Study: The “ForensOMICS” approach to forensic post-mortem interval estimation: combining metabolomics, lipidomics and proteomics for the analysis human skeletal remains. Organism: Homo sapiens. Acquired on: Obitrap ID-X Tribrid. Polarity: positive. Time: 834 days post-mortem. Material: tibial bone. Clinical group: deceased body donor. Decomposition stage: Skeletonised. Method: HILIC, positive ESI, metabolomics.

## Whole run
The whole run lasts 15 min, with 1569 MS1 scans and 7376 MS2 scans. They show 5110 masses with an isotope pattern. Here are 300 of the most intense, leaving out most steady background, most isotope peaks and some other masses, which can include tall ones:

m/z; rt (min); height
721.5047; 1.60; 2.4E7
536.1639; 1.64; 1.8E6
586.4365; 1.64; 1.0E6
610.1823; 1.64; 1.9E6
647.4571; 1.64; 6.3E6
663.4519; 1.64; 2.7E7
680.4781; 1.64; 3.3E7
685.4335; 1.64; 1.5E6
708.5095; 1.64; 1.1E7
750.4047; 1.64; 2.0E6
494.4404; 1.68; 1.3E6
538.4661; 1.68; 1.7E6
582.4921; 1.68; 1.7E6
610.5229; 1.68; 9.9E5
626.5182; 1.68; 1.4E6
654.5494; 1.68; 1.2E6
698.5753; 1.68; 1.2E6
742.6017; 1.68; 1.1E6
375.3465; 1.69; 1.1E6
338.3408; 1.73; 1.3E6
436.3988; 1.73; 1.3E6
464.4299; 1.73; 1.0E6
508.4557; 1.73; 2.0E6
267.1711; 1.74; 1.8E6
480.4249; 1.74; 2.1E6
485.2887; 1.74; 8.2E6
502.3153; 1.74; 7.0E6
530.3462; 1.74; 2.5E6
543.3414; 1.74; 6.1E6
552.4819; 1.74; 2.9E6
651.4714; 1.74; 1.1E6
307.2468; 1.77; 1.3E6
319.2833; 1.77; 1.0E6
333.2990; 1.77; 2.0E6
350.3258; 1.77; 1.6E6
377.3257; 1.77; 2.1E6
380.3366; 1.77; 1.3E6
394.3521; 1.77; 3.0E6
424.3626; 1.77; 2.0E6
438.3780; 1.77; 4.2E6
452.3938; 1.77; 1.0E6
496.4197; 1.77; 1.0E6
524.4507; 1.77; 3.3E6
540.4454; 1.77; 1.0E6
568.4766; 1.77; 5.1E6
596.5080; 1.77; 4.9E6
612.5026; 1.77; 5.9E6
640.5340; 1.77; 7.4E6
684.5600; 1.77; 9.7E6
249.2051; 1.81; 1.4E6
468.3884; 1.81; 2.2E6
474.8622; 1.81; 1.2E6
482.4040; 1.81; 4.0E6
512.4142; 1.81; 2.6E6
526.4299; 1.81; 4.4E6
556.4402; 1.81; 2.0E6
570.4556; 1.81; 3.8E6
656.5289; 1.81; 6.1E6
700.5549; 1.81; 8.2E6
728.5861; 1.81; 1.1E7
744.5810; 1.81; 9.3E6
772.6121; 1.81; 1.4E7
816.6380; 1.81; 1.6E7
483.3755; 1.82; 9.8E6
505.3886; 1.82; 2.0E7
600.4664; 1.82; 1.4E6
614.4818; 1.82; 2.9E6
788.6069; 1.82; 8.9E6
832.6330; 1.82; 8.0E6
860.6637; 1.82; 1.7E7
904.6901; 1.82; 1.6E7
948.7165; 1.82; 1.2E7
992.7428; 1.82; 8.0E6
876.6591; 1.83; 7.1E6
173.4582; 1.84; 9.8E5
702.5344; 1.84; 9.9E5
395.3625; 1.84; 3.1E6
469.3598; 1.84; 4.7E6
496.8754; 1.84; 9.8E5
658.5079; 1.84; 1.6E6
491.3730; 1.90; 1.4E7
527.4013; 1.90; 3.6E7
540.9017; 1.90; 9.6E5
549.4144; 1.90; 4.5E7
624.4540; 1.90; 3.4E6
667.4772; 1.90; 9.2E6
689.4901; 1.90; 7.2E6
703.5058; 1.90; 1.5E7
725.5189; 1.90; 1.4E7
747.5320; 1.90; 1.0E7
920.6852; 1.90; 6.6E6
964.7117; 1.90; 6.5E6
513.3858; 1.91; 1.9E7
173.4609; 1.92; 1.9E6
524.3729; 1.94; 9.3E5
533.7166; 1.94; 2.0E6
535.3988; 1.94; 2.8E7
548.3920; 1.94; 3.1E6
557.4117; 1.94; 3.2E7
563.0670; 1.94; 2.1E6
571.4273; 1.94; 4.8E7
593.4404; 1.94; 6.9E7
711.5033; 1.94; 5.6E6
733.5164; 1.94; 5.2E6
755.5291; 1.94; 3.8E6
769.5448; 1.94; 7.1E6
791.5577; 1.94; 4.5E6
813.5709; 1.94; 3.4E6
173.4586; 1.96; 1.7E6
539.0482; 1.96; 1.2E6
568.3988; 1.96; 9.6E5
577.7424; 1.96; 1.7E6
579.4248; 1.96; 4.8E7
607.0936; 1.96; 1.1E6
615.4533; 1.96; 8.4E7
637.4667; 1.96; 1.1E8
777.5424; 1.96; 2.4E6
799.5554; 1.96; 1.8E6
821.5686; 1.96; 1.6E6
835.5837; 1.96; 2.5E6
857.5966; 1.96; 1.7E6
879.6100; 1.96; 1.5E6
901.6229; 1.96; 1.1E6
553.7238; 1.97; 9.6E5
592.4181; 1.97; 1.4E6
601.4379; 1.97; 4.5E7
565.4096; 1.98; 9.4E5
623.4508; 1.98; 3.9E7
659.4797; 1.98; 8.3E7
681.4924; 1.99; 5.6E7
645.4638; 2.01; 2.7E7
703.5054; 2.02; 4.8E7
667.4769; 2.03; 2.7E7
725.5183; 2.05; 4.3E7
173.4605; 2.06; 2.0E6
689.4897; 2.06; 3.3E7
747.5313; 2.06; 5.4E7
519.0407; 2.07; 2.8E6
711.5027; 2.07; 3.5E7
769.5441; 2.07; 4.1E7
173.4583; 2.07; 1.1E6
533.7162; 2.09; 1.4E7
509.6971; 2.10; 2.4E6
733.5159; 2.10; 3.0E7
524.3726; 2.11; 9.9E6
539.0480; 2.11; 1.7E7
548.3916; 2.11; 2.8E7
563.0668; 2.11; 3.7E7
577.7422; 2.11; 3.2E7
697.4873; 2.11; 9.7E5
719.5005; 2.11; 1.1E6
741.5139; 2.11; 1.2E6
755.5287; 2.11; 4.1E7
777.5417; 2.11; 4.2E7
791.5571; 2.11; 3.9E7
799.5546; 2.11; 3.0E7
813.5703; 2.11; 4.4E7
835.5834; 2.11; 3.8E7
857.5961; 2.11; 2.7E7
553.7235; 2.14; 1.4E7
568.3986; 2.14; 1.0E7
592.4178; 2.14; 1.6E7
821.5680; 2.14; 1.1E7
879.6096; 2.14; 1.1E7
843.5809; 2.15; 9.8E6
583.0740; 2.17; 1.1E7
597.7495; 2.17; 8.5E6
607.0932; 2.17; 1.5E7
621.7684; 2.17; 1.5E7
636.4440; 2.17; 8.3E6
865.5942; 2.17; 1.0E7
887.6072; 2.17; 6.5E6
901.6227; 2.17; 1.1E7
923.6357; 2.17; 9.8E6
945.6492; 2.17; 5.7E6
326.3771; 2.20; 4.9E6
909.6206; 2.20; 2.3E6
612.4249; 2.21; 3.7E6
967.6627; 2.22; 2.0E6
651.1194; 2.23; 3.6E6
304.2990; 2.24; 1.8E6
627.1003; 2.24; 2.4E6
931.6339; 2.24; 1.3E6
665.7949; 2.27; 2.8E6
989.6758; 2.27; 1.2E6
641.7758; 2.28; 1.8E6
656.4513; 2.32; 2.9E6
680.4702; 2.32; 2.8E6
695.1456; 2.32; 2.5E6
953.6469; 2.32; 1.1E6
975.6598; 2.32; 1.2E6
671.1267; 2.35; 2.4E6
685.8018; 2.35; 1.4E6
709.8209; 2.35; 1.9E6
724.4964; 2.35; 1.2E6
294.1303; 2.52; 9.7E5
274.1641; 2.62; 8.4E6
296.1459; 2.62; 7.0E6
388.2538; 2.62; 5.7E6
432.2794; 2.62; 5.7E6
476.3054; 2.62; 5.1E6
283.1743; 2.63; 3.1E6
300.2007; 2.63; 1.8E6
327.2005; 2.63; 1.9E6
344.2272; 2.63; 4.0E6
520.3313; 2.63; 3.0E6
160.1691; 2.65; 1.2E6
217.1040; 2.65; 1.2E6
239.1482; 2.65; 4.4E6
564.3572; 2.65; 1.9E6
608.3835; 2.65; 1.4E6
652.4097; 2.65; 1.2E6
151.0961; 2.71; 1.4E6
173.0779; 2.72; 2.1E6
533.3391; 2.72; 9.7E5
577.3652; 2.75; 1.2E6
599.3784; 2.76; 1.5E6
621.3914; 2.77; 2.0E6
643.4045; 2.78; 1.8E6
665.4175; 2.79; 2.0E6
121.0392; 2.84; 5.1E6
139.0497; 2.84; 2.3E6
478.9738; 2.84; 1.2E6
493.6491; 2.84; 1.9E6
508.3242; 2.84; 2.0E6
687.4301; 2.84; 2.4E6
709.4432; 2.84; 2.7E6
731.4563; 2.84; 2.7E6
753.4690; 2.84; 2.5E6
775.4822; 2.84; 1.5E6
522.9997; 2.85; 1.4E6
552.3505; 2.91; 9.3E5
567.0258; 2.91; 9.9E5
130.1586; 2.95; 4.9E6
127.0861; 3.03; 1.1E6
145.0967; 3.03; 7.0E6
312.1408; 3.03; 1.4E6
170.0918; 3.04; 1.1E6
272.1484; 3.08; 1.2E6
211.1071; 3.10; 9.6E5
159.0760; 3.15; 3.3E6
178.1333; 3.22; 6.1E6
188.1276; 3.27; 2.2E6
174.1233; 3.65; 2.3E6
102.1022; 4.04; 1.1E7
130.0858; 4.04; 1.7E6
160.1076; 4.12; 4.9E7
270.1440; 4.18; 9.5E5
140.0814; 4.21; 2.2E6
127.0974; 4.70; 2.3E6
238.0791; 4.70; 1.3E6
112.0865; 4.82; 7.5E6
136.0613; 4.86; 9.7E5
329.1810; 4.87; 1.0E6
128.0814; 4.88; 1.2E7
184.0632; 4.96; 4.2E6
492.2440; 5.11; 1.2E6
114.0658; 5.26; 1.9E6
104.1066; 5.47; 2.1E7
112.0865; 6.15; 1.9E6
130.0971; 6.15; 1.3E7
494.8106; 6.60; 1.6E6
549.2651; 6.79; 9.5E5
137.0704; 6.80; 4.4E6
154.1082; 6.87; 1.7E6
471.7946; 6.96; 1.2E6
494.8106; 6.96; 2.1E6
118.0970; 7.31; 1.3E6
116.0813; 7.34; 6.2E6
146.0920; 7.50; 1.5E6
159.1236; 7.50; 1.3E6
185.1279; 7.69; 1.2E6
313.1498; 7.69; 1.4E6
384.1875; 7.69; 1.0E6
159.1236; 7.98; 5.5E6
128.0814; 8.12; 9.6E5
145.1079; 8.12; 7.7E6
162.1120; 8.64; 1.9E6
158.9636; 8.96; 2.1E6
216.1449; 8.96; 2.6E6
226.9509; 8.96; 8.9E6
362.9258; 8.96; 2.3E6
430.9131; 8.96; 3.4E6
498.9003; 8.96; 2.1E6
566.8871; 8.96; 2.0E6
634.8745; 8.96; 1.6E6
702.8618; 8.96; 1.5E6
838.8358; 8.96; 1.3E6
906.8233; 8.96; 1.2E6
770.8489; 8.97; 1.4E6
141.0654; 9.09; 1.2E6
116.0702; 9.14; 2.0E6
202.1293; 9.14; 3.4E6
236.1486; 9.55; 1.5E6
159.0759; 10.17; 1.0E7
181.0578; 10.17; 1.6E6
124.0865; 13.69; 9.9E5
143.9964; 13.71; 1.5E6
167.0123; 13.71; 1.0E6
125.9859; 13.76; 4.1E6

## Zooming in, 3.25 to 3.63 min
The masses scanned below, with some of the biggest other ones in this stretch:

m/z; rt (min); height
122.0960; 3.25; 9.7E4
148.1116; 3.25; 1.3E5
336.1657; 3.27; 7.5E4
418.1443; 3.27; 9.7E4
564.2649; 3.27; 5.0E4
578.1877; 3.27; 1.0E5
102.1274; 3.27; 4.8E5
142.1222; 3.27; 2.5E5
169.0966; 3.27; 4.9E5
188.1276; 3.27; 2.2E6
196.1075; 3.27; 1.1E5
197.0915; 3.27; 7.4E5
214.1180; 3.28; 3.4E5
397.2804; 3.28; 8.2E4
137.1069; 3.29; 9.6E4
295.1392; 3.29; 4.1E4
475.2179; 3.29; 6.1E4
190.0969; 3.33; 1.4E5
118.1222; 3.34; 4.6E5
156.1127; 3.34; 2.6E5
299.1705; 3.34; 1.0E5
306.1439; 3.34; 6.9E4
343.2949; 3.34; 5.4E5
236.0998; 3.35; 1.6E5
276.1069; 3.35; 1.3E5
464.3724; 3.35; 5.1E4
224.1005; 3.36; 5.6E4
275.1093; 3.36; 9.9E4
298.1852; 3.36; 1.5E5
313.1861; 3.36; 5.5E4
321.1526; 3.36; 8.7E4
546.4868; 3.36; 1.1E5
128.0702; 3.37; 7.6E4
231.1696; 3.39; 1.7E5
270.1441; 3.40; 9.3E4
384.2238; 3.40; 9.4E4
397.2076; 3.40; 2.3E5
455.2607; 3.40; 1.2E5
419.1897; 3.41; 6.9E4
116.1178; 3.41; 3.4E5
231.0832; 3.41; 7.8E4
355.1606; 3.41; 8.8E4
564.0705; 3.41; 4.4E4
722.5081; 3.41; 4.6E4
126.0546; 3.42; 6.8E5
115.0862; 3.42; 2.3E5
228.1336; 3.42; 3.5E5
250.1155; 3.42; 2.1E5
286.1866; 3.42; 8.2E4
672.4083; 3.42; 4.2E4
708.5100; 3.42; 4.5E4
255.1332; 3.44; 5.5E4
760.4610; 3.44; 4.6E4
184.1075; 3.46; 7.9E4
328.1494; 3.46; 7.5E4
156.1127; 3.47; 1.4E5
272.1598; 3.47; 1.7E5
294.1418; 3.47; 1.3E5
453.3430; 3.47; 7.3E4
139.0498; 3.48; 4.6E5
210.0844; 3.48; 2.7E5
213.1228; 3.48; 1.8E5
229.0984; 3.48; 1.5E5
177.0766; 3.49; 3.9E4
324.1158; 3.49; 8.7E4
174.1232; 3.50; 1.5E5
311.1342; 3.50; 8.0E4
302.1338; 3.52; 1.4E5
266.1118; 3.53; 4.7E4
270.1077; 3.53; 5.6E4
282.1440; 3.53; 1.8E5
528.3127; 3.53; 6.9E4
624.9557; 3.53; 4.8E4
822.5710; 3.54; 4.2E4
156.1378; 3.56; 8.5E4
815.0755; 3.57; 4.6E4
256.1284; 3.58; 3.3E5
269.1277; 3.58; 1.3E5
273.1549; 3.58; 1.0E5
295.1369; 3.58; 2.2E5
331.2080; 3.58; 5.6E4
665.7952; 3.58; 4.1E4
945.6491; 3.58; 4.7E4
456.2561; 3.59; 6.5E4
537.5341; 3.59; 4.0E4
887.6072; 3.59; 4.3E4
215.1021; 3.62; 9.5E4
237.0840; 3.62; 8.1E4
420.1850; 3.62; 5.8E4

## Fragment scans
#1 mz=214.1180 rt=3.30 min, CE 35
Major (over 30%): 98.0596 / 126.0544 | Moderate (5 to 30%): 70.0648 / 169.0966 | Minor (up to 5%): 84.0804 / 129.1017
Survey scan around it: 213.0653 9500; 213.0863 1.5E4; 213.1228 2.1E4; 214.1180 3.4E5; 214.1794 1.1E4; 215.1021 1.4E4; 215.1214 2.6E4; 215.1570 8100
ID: Ion C9H16N3O3+, likely [M+H]+ of C9H15N3O3; structure open. Likely class: Carboxylic acids and derivatives.
Possible structures for C9H15N3O3 [M+H]+ (probability):
  CC(NC(=O)C1CCCN1C=O)C(N)=O (in silico): 0.13
  2-[[2-(2-oxopyrrolidin-1-yl)acetyl]amino]propanamide, CC(NC(=O)CN1CCCC1=O)C(N)=O: 0.08
  something else: 0.79
Peak assignments:
  169.0966 C8H13N2O2+ (CH3NO lost)
  129.1017 C6H13N2O+ (C3H3NO2 lost)
  126.0544 C6H8NO2+ (C3H8N2O lost)
  98.0596 C5H8NO+
  70.0648 C4H8N+

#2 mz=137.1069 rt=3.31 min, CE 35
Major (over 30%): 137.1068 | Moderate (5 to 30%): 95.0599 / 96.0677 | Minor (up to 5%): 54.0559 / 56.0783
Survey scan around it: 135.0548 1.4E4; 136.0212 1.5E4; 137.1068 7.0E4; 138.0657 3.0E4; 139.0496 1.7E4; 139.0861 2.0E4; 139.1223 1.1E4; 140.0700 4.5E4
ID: Ion C8H13N2+, likely [M+H]+ of C8H12N2; structure open.
Possible structures (probability):
  3-methyl-1-propan-2-ylpyrazin-1-ium, Cc1c[n+](C(C)C)ccn1 as [M]+: 0.07
  3-(cyclopropylmethyl)-5-methyl-1H-pyrazole, Cc1cc(CC2CC2)n[nH]1 as [M+H]+: 0.03
  something else: 0.90
Peak assignments:
  137.1068 precursor
  95.0599 C5H7N2+ (C3H6 lost)

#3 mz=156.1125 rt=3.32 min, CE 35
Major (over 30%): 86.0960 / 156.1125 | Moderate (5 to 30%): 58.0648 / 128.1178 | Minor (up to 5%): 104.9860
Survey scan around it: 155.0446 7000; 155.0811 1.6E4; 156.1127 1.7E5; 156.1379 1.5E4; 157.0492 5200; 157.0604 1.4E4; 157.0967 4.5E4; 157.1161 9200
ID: Ion C7H14N3O+, likely [M+H]+ of C7H13N3O; structure open.
Possible structures for C7H13N3O [M+H]+ (probability):
  2-amino-4-butan-2-yl-1,4-dihydroimidazol-5-one, CCC(C)C1N=C(N)NC1=O: 0.12
  something else: 0.88
Peak assignments:
  156.1125 precursor
  128.1178 C6H14N3+ (CO lost)
  86.0960 C5H12N+ (C2H2N2O lost)
  58.0648 C3H8N+ (C4H6N2O lost)

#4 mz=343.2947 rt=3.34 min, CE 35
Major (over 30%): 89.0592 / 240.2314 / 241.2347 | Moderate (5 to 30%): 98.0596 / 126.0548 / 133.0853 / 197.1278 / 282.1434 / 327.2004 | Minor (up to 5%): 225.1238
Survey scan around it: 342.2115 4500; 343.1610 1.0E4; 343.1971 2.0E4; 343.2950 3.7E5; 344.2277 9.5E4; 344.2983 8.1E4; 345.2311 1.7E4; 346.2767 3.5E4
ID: Composition C19H39N2O3+; not identified further. A better scan would help confirm this. Much of the strong signal is not assigned to this ion.

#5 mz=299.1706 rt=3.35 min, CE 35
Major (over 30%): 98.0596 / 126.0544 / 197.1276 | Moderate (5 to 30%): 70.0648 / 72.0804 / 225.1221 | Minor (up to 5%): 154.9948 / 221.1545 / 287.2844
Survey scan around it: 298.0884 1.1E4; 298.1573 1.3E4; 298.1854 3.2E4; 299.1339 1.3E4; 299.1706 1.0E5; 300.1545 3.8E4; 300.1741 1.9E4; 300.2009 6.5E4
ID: Ion C13H23N4O4+, likely [M+H]+ of C13H22N4O4; structure open. Likely class: Carboxylic acids and derivatives.
Possible structures for C13H22N4O4 [M+H]+ (probability):
  CC(C)C(NC(=O)C1CCCN1C=O)C(=O)NCC(N)=O (in silico): 0.16
  something else: 0.84
Peak assignments:
  225.1221 C11H17N2O3+ (C2H6N2O lost)
  197.1276 C10H17N2O2+
  126.0544 C6H8NO2+
  98.0596 C5H8NO+
  72.0804 C4H10N+
  70.0648 C4H8N+

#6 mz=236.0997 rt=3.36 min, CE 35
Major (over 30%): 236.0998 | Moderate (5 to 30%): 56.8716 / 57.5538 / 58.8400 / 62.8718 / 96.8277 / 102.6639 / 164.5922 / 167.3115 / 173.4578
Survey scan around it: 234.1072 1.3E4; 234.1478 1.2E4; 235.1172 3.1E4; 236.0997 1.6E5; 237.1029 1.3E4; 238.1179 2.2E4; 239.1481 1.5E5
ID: Ion formula probably C9H15N3NaO3+. A better scan would help confirm this.

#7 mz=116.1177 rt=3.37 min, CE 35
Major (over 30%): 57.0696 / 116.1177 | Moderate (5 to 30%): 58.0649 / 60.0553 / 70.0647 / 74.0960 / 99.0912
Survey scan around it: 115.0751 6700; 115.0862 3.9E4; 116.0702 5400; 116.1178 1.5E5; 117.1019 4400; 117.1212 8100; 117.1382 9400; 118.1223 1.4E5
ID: Ion C5H14N3+, likely [M+H]+ of C5H13N3; structure open. Likely class: Organonitrogen compounds.
Possible structures for C5H13N3 [M+H]+ (probability):
  2-butylguanidine, CCCCN=C(N)N: 0.22
  something else: 0.78
Peak assignments:
  116.1177 precursor
  99.0912 C5H11N2+ (NH3 lost)
  74.0960 C4H12N+ (CH2N2 lost)
  70.0647 C4H8N+ (CH6N2 lost)
  58.0649 C3H8N+ (C2H6N2 lost)
  57.0696 C4H9+ (CH5N3 lost)

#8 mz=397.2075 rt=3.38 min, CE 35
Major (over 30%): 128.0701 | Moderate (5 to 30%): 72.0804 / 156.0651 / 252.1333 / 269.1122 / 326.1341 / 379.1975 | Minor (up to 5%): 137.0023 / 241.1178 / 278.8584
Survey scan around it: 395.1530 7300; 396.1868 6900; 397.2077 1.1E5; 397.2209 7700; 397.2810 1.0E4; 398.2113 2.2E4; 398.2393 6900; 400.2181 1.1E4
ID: Ion formula probably C18H29N4O6+.
Peak assignments:
  326.1341 C14H20N3O6+ (C4H9N lost)
  269.1122 C12H17N2O5+
  252.1333 C12H18N3O3+
  241.1178 C11H17N2O4+
  156.0651 C7H10NO3+
  128.0701 C6H10NO2+
  72.0804 C4H10N+

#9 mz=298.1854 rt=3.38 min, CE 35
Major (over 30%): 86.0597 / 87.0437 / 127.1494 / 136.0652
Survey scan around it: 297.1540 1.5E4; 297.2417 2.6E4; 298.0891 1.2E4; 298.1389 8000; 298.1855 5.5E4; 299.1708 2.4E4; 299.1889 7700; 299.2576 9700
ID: Composition C12H28NO7+; not identified further. A better scan would help confirm this.
Peak assignments:
  87.0437 C4H7O2+

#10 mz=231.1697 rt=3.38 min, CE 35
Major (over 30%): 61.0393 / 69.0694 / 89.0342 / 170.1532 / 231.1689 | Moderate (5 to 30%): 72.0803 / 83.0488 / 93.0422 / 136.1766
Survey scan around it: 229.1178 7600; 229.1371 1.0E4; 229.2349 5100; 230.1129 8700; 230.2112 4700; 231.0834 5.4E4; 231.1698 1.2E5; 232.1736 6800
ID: Ion formula probably C11H23N2O3+.
Peak assignments:
  231.1689 precursor
  170.1532 C10H20NO+ (CH3NO2 lost)
  89.0342 C2H5N2O2+
  83.0488 C5H7O+
  72.0803 C4H10N+
  69.0694 C5H9+

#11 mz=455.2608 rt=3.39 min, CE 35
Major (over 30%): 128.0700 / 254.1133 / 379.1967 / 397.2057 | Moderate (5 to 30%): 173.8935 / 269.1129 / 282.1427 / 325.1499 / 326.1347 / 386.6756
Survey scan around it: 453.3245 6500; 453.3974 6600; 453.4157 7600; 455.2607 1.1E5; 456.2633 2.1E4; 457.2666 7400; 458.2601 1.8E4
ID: Ion C20H35N6O6+, likely [2M+H]+ of C10H17N3O3; structure open. Another ion of the same compound would help confirm this.
Peak assignments:
  397.2057 C18H29N4O6+ (C2H6N2 lost)
  379.1967 C18H27N4O5+ (C2H8N2O lost)
  325.1499 C14H21N4O5+
  282.1427 C13H20N3O4+
  269.1129 C12H17N2O5+
  128.0700 C6H10NO2+

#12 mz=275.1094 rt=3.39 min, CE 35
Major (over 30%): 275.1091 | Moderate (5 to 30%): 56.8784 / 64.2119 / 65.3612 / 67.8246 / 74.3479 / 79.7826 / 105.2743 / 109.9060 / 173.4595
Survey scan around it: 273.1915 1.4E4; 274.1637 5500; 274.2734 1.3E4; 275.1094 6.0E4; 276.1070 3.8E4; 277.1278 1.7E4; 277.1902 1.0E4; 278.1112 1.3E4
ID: Ion formula probably C10H20NaO7+. A better scan would help confirm this.

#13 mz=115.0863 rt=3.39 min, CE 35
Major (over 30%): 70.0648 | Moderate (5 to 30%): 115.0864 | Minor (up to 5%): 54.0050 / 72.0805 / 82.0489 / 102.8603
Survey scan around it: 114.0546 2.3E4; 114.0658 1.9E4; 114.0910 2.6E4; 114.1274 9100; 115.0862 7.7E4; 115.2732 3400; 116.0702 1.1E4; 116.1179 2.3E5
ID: Composition C5H11N2O+; not identified further. Likely class: Carboxylic acids and derivatives. May be an in-source fragment.
Peak assignments:
  115.0864 precursor
  70.0648 C4H8N+ (CH3NO lost)

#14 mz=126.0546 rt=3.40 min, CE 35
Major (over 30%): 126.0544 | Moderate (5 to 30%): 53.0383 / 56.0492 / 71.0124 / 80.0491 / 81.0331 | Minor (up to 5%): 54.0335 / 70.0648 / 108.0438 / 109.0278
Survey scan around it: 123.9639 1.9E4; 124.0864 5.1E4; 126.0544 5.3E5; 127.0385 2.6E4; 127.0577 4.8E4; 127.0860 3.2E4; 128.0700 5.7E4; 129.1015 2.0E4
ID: Composition C6H8NO2+; not identified further.
Peak assignments:
  126.0544 precursor
  109.0278 C6H5O2+ (NH3 lost)
  108.0438 C6H6NO+ (H2O lost)
  81.0331 C5H5O+ (CH3NO lost)
  80.0491 C5H6N+ (CH2O2 lost)
  71.0124 C3H3O2+ (C3H5N lost)
  70.0648 C4H8N+ (C2O2 lost)
  56.0492 C3H6N+ (C3H2O2 lost)
  54.0335 C3H4N+ (C3H4O2 lost)
  53.0383 C4H5+ (C2H3NO2 lost)

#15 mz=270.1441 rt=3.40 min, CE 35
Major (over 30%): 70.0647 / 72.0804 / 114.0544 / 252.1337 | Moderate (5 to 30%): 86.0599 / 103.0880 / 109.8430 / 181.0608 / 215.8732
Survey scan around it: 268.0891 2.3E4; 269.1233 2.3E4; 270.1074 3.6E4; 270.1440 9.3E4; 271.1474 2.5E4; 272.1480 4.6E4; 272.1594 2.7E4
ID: Ion C12H20N3O4+, likely [M+H]+ of C12H19N3O4; structure open.
Peak assignments:
  252.1337 C12H18N3O3+ (H2O lost)
  181.0608 C8H9N2O3+ (C4H11NO lost)
  114.0544 C5H8NO2+
  86.0599 C4H8NO+
  72.0804 C4H10N+
  70.0647 C4H8N+

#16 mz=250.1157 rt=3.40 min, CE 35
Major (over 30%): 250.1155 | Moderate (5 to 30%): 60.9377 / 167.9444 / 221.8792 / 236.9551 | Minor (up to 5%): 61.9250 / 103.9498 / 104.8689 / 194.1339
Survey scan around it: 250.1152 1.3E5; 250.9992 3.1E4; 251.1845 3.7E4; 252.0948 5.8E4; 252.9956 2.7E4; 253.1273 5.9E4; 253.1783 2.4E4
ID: Composition C10H17N3NaO3+; not identified further. Another ion of the same compound would help confirm this.

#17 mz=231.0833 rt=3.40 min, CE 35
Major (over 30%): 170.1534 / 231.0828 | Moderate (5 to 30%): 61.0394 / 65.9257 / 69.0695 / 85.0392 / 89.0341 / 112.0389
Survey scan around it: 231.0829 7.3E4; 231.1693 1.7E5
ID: Composition C8H16NaO6+; not identified further. Another ion of the same compound would help confirm this. The spectrum may be mixed.

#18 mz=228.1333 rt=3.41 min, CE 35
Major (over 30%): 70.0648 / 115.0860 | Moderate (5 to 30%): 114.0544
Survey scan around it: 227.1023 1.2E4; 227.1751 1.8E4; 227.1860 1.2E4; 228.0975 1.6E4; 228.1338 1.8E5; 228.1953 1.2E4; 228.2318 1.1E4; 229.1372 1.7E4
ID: Tentatively 1-[2-(propanoylamino)acetyl]pyrrolidine-2-carboxamide, CCC(=O)NCC(=O)N1CCCC1C(N)=O or a related isomer (C10H17N3O3, [M+H]+). Likely class: Carboxylic acids and derivatives.
Peak assignments:
  115.0860 C5H11N2O+
  114.0544 C5H8NO2+
  70.0648 C4H8N+

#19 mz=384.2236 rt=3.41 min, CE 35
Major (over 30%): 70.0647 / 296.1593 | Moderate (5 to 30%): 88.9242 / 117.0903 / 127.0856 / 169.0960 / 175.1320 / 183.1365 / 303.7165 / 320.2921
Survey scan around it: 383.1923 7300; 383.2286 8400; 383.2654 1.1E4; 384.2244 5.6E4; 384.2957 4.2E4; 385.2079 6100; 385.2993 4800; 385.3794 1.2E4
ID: Not annotated.

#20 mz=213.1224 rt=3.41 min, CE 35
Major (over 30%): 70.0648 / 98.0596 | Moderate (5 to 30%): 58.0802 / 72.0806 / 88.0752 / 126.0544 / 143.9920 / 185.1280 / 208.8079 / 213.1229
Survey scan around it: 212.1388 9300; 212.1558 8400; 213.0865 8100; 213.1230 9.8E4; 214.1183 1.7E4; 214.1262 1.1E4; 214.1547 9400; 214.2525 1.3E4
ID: Ion C10H17N2O3+, likely [M+H]+ of C10H16N2O3; structure open.
Possible structures for C10H16N2O3 [M+H]+ (probability):
  2-(morpholine-4-carbonyl)pyrrolidine-1-carbaldehyde, O=CN1CCCC1C(=O)N1CCOCC1: 0.31
  something else: 0.69
Peak assignments:
  213.1229 precursor
  185.1280 C9H17N2O2+ (CO lost)
  126.0544 C6H8NO2+ (C4H9NO lost)
  98.0596 C5H8NO+
  88.0752 C4H10NO+
  72.0806 C4H10N+
  70.0648 C4H8N+

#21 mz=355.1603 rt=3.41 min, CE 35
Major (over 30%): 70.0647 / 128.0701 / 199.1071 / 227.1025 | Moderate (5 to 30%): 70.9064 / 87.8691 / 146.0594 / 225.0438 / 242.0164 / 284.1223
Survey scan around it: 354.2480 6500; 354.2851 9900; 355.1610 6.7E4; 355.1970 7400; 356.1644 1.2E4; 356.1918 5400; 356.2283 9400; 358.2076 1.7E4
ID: No confident match or formula.

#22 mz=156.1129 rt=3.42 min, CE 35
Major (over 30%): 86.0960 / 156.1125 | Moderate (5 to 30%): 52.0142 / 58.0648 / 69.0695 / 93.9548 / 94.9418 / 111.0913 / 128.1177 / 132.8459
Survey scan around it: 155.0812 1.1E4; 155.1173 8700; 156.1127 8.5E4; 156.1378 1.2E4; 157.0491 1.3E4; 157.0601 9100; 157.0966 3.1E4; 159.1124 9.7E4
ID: Ion C7H14N3O+, likely [M+H]+ of C7H13N3O; structure open.
Possible structures for C7H13N3O [M+H]+ (probability):
  2-amino-4-butan-2-yl-1,4-dihydroimidazol-5-one, CCC(C)C1N=C(N)NC1=O: 0.12
  something else: 0.88
Peak assignments:
  156.1125 precursor
  128.1177 C6H14N3+ (CO lost)
  111.0913 C6H11N2+ (CH3NO lost)
  86.0960 C5H12N+ (C2H2N2O lost)
  69.0695 C5H9+ (C2H5N3O lost)
  58.0648 C3H8N+ (C4H6N2O lost)

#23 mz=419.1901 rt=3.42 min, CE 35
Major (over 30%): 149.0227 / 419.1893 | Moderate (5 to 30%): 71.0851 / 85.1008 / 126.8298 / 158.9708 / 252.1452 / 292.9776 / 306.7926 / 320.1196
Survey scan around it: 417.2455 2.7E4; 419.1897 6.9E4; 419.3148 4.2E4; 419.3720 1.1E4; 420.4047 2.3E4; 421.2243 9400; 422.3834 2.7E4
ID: No annotation.

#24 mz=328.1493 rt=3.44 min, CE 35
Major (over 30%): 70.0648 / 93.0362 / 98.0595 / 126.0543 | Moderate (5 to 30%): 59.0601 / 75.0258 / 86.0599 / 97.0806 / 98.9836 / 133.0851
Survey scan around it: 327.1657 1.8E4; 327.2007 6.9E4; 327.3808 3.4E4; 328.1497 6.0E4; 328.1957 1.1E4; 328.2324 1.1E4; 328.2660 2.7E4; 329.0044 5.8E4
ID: Ion C14H22N3O6+, likely [M+H]+ of C14H21N3O6; structure open.
Possible structures for C14H21N3O6 [M+H]+ (probability):
  CC(NC(=O)C1CC(O)CN1C(=O)C1CCCN1C=O)C(=O)O (in silico): 0.22
  something else: 0.78
Peak assignments:
  133.0851 C6H13O3+
  126.0543 C6H8NO2+
  98.0595 C5H8NO+
  86.0599 C4H8NO+
  70.0648 C4H8N+
  59.0601 C2H7N2+

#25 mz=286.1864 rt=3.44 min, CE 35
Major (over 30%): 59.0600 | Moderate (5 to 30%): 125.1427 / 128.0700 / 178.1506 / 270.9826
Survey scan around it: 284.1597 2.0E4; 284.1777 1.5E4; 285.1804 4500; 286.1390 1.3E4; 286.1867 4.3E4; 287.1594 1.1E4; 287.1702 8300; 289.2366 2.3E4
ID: Ion formula probably C12H24N5O3+. A better scan would help confirm this.
Peak assignments:
  128.0700 C6H10NO2+
  59.0600 C2H7N2+

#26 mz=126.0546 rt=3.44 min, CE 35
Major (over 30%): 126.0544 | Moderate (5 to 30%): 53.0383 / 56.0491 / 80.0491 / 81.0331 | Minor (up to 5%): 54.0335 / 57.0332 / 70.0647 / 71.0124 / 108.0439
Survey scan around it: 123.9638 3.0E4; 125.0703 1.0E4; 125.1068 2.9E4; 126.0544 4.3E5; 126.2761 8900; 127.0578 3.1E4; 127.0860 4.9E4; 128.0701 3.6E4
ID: Composition C6H8NO2+; not identified further.
Peak assignments:
  126.0544 precursor
  108.0439 C6H6NO+ (H2O lost)
  81.0331 C5H5O+ (CH3NO lost)
  80.0491 C5H6N+ (CH2O2 lost)
  71.0124 C3H3O2+ (C3H5N lost)
  70.0647 C4H8N+ (C2O2 lost)
  57.0332 C3H5O+ (C3H3NO lost)
  56.0491 C3H6N+ (C3H2O2 lost)
  54.0335 C3H4N+ (C3H4O2 lost)
  53.0383 C4H5+ (C2H3NO2 lost)

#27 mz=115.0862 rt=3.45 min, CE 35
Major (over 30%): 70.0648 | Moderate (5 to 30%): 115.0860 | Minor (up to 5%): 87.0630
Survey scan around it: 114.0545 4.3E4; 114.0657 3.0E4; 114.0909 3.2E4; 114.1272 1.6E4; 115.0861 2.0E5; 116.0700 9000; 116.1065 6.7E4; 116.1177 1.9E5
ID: Composition C5H11N2O+; not identified further. Likely class: Carboxylic acids and derivatives. May be an in-source fragment.
Peak assignments:
  115.0860 precursor
  70.0648 C4H8N+ (CH3NO lost)

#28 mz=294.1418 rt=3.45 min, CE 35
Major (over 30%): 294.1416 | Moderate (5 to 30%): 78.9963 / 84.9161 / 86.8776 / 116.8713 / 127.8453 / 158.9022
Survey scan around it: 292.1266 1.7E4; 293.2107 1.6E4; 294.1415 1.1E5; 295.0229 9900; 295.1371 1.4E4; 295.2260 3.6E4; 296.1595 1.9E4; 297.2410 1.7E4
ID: Composition C12H21N3NaO4+; not identified further. Another ion of the same compound would help confirm this.

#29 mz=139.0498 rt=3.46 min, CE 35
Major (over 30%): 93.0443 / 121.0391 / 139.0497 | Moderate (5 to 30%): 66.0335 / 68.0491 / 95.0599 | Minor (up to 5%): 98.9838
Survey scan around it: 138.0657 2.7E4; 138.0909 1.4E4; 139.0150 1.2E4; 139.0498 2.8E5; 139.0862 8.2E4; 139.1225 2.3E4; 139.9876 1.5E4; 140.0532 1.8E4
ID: Neutral formula C6H6N2O2 ([M+H]+); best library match Urocanic acid, SMILES O=C(O)C=Cc1cnc[nH]1. Class: Azoles.
Peak assignments:
  139.0497 precursor
  121.0391 C6H5N2O+ (H2O lost)
  95.0599 C5H7N2+ (CO2 lost)
  93.0443 C5H5N2+ (CH2O2 lost)
  68.0491 C4H6N+ (C2HNO2 lost)
  66.0335 C4H4N+ (C2H3NO2 lost)

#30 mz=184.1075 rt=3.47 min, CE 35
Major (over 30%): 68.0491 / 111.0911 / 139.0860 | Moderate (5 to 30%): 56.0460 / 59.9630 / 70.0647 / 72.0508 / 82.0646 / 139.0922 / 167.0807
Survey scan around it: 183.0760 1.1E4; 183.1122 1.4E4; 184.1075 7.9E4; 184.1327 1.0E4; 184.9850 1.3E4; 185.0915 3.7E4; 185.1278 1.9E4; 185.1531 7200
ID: Ion C8H14N3O2+, likely [M+H]+ of C8H13N3O2; structure open.
Peak assignments:
  167.0807 C8H11N2O2+ (NH3 lost)
  139.0860 C7H11N2O+ (CH3NO lost)
  111.0911 C6H11N2+ (C2H3NO2 lost)
  82.0646 C5H8N+
  70.0647 C4H8N+
  68.0491 C4H6N+

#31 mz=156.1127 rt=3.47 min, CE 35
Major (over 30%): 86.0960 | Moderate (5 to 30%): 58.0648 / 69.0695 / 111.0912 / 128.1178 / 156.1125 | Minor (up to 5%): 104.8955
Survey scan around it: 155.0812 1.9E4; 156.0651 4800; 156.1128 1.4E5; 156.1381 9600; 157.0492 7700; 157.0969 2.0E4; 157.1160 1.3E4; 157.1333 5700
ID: Composition C7H14N3O+; not identified further.
Peak assignments:
  156.1125 precursor
  128.1178 C6H14N3+ (CO lost)
  111.0912 C6H11N2+ (CH3NO lost)
  86.0960 C5H12N+ (C2H2N2O lost)
  69.0695 C5H9+ (C2H5N3O lost)
  58.0648 C3H8N+ (C4H6N2O lost)

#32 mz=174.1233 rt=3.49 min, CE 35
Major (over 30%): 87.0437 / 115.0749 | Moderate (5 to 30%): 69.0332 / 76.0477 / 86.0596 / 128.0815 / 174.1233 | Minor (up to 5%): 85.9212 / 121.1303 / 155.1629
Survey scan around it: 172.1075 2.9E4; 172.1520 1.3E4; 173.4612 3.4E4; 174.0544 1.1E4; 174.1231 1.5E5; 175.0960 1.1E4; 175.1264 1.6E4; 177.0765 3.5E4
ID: Ion C7H16N3O2+, likely [M+H]+ of C7H15N3O2; structure open. Likely class: Carboxylic acids and derivatives.
Possible structures for C7H15N3O2 [M+H]+ (probability):
  ethyl 4-(diaminomethylideneamino)butanoate, CCOC(=O)CCCNC(=N)N (in silico): 0.17
  something else: 0.83
Peak assignments:
  174.1233 precursor
  128.0815 C5H10N3O+ (C2H6O lost)
  115.0749 C6H11O2+ (CH5N3 lost)
  87.0437 C4H7O2+ (C3H9N3 lost)
  86.0596 C4H8NO+ (C3H8N2O lost)
  69.0332 C4H5O+

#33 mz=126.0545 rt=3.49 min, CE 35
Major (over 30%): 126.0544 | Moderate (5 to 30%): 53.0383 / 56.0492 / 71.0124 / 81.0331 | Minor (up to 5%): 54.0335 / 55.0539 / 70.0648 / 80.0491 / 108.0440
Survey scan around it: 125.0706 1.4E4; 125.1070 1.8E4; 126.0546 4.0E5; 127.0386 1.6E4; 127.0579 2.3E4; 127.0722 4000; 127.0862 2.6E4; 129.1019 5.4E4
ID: Composition C6H8NO2+; not identified further.
Peak assignments:
  126.0544 precursor
  108.0440 C6H6NO+ (H2O lost)
  81.0331 C5H5O+ (CH3NO lost)
  80.0491 C5H6N+ (CH2O2 lost)
  71.0124 C3H3O2+ (C3H5N lost)
  70.0648 C4H8N+ (C2O2 lost)
  56.0492 C3H6N+ (C3H2O2 lost)
  55.0539 C4H7+ (C2HNO2 lost)
  54.0335 C3H4N+ (C3H4O2 lost)
  53.0383 C4H5+ (C2H3NO2 lost)

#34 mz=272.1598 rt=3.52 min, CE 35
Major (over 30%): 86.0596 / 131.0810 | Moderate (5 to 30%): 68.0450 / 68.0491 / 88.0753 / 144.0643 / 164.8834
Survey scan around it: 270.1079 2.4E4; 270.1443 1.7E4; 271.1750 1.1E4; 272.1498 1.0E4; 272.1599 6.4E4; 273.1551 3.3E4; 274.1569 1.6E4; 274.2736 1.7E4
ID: Ion C12H22N3O4+, likely [M+H]+ of C12H21N3O4; structure open.
Peak assignments:
  144.0643 C6H10NO3+
  131.0810 C5H11N2O2+
  88.0753 C4H10NO+
  86.0596 C4H8NO+
  68.0491 C4H6N+

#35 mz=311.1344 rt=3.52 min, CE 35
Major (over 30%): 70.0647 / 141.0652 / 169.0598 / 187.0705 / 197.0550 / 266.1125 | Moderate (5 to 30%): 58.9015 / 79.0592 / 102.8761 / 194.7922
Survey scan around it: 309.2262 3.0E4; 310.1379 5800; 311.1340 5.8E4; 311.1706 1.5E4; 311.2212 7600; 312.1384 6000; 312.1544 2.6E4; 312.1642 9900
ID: Composition C13H19N4O5+; not identified further. Likely class: Carboxylic acids and derivatives.
Peak assignments:
  266.1125 C12H16N3O4+ (CH3NO lost)
  197.0550 C8H9N2O4+
  187.0705 C7H11N2O4+
  169.0598 C7H9N2O3+
  141.0652 C6H9N2O2+
  70.0647 C4H8N+

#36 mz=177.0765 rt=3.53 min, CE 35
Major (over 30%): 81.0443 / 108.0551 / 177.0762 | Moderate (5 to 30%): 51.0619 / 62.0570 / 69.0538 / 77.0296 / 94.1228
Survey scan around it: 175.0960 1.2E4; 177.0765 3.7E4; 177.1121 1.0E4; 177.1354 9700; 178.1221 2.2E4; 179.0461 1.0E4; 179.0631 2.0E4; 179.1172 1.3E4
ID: Ion formula probably C8H9N4O+.
Peak assignments:
  177.0762 precursor
  108.0551 C5H6N3+ (C3H3NO lost)
  81.0443 C4H5N2+ (C4H4N2O lost)

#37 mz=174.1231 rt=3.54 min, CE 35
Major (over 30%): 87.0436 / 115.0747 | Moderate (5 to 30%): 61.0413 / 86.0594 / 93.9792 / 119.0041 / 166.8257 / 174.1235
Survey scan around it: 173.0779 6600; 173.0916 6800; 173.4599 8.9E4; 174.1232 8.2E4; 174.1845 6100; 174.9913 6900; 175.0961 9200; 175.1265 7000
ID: Composition C7H16N3O2+; not identified further.
Peak assignments:
  174.1235 precursor
  115.0747 C6H11O2+ (CH5N3 lost)
  87.0436 C4H7O2+ (C3H9N3 lost)
  86.0594 C4H8NO+ (C3H8N2O lost)

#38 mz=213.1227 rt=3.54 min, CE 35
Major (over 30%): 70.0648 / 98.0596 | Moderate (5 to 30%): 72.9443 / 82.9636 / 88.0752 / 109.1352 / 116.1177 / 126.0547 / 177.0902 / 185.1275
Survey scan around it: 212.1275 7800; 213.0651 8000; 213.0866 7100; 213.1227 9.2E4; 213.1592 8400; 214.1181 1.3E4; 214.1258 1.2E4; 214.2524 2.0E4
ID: Ion C10H17N2O3+, likely [M+H]+ of C10H16N2O3; structure open. Likely class: Carboxylic acids and derivatives.
Possible structures for C10H16N2O3 [M+H]+ (probability):
  2-(morpholine-4-carbonyl)pyrrolidine-1-carbaldehyde, O=CN1CCCC1C(=O)N1CCOCC1: 0.31
  something else: 0.69
Peak assignments:
  185.1275 C9H17N2O2+ (CO lost)
  126.0547 C6H8NO2+ (C4H9NO lost)
  98.0596 C5H8NO+
  88.0752 C4H10NO+
  70.0648 C4H8N+

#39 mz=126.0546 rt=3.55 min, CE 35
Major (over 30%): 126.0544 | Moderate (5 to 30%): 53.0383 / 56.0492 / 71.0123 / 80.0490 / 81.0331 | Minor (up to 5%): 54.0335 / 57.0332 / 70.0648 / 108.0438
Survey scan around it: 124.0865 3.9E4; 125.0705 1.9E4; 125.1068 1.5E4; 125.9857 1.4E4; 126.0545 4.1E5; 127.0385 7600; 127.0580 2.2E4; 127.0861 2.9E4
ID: Composition C6H8NO2+; not identified further.
Peak assignments:
  126.0544 precursor
  108.0438 C6H6NO+ (H2O lost)
  81.0331 C5H5O+ (CH3NO lost)
  80.0490 C5H6N+ (CH2O2 lost)
  71.0123 C3H3O2+ (C3H5N lost)
  70.0648 C4H8N+ (C2O2 lost)
  57.0332 C3H5O+ (C3H3NO lost)
  56.0492 C3H6N+ (C3H2O2 lost)
  54.0335 C3H4N+ (C3H4O2 lost)
  53.0383 C4H5+ (C2H3NO2 lost)

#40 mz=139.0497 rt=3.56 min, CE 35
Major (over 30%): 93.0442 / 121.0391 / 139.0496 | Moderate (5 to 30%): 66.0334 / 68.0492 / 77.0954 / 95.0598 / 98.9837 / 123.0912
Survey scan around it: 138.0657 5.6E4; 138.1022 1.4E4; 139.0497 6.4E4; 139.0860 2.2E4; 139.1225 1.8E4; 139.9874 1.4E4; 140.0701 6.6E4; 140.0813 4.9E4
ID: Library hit: Urocanic acid; C6H6N2O2; [M+H]+; O=C(O)C=Cc1cnc[nH]1. Belongs to Organoheterocyclic compounds / Azoles.
Peak assignments:
  139.0496 precursor
  121.0391 C6H5N2O+ (H2O lost)
  95.0598 C5H7N2+ (CO2 lost)
  93.0442 C5H5N2+ (CH2O2 lost)
  68.0492 C4H6N+ (C2HNO2 lost)
  66.0334 C4H4N+ (C2H3NO2 lost)

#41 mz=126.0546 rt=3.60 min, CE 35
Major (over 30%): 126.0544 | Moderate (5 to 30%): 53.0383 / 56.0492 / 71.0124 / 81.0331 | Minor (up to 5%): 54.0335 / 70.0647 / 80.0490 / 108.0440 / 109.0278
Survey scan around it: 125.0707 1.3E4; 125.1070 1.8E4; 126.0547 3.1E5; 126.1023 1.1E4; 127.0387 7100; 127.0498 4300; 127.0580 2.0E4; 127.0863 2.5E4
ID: Composition C6H8NO2+; not identified further.
Peak assignments:
  126.0544 precursor
  109.0278 C6H5O2+ (NH3 lost)
  108.0440 C6H6NO+ (H2O lost)
  81.0331 C5H5O+ (CH3NO lost)
  80.0490 C5H6N+ (CH2O2 lost)
  71.0124 C3H3O2+ (C3H5N lost)
  70.0647 C4H8N+ (C2O2 lost)
  56.0492 C3H6N+ (C3H2O2 lost)
  54.0335 C3H4N+ (C3H4O2 lost)
  53.0383 C4H5+ (C2H3NO2 lost)

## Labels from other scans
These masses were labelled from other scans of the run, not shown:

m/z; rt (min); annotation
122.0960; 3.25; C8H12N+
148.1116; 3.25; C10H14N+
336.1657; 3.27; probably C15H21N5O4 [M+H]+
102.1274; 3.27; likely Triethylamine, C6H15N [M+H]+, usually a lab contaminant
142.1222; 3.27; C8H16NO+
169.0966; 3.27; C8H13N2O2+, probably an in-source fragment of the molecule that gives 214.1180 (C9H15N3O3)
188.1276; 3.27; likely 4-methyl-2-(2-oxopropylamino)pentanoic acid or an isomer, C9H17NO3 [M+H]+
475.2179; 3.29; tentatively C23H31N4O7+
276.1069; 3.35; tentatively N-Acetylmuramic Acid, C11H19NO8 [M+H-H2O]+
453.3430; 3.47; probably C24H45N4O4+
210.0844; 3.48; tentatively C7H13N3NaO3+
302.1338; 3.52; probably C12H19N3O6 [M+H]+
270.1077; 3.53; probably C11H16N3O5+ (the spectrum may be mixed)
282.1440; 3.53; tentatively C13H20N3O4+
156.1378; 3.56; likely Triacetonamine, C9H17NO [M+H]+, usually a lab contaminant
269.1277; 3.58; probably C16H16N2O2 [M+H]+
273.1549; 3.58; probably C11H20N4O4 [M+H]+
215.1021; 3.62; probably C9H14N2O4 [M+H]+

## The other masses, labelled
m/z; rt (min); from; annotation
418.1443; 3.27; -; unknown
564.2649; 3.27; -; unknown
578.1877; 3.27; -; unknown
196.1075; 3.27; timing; probably [M+H-H2O]+ of the molecule that gives 214.1180 (C9H15N3O3)
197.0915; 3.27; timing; probably [M+H-NH3]+ of the molecule that gives 214.1180 (C9H15N3O3)
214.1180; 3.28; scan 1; probably C9H15N3O3 [M+H]+
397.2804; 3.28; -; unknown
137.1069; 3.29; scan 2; probably C8H12N2 [M+H]+
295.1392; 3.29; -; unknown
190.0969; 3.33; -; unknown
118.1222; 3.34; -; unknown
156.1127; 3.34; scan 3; probably C7H13N3O [M+H]+
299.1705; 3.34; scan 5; probably C13H22N4O4 [M+H]+
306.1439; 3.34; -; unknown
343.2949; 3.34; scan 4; probably C19H39N2O3+ (the spectrum may be mixed)
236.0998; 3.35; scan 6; tentatively C9H15N3NaO3+
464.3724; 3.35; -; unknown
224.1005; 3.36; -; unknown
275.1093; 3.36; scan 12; tentatively C10H20NaO7+
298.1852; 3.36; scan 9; probably C12H28NO7+
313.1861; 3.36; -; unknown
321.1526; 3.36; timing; probably [M+Na]+ of the molecule that gives 299.1705 (C13H22N4O4)
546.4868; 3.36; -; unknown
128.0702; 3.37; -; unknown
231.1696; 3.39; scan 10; tentatively C11H23N2O3+
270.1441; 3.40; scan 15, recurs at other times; probably C12H19N3O4 [M+H]+ (perhaps background, or a peak's tail)
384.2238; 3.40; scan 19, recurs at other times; unknown (perhaps background, or a peak's tail)
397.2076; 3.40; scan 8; tentatively C18H29N4O6+
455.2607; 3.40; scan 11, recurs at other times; probably C10H17N3O3 [2M+H]+ (perhaps background, or a peak's tail)
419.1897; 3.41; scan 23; unknown
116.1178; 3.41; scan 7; probably C5H13N3 [M+H]+
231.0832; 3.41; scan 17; probably C8H16NaO6+ (the spectrum may be mixed)
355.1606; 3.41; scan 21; unknown
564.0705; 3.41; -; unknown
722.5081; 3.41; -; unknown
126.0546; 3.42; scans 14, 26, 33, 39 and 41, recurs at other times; C6H8NO2+ (perhaps background, or a peak's tail)
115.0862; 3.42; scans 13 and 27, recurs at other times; C5H11N2O+ (perhaps background, or a peak's tail)
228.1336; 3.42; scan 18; tentatively 1-[2-(propanoylamino)acetyl]pyrrolidine-2-carboxamide or an isomer, C10H17N3O3 [M+H]+
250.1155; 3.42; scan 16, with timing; probably [M+Na]+ of the molecule that gives 228.1336 (C10H17N3O3)
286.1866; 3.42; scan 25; tentatively C12H24N5O3+
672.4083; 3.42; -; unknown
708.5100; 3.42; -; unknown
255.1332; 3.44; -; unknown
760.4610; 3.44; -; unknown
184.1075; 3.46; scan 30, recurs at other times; probably C8H13N3O2 [M+H]+ (perhaps background, or a peak's tail)
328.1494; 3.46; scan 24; probably C14H21N3O6 [M+H]+
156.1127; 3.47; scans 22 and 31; probably C7H13N3O [M+H]+
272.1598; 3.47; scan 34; probably C12H21N3O4 [M+H]+
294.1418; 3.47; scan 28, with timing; probably [M+Na]+ of the molecule that gives 272.1598 (C12H21N3O4)
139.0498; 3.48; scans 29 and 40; putatively Urocanic acid, C6H6N2O2 [M+H]+
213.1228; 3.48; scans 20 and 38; probably C10H16N2O3 [M+H]+
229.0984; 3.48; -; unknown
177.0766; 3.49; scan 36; tentatively C8H9N4O+
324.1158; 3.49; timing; probably [M+Na]+ of the molecule that gives 302.1338 (C12H19N3O6)
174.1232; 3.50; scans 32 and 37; probably C7H15N3O2 [M+H]+
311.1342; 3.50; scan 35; C13H19N4O5+
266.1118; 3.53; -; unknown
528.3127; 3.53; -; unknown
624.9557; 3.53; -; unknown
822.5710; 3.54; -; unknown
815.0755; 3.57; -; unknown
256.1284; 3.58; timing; probably [M+H-NH3]+ of the molecule that gives 273.1549 (C11H20N4O4)
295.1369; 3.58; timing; probably [M+Na]+ of the molecule that gives 273.1549 (C11H20N4O4)
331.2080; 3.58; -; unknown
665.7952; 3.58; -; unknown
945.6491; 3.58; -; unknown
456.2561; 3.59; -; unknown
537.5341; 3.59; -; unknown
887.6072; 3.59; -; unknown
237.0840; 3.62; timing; probably [M+Na]+ of the molecule that gives 215.1021 (C9H14N2O4)
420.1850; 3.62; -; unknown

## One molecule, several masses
- At 3.28 min, 4 masses probably come from one molecule, C9H15N3O3: 214.1180 [M+H]+, 196.1075 [M+H-H2O]+, 197.0915 [M+H-NH3]+ and 169.0966 fragment.
- At 3.34 min, 2 masses probably come from one molecule, C13H22N4O4: 299.1705 [M+H]+ and 321.1526 [M+Na]+.
- At 3.42 min, 2 masses probably come from one molecule, tentatively 1-[2-(propanoylamino)acetyl]pyrrolidine-2-carboxamide or an isomer (C10H17N3O3): 228.1336 [M+H]+ and 250.1155 [M+Na]+.
- At 3.47 min, 2 masses probably come from one molecule, C12H21N3O4: 272.1598 [M+H]+ and 294.1418 [M+Na]+.
- At 3.52 min, 2 masses probably come from one molecule, C12H19N3O6: 302.1338 [M+H]+ and 324.1158 [M+Na]+.
- At 3.58 min, 3 masses probably come from one molecule, C11H20N4O4: 273.1549 [M+H]+, 295.1369 [M+Na]+ and 256.1284 [M+H-NH3]+.
- At 3.62 min, 2 masses probably come from one molecule, C9H14N2O4: 215.1021 [M+H]+ and 237.0840 [M+Na]+.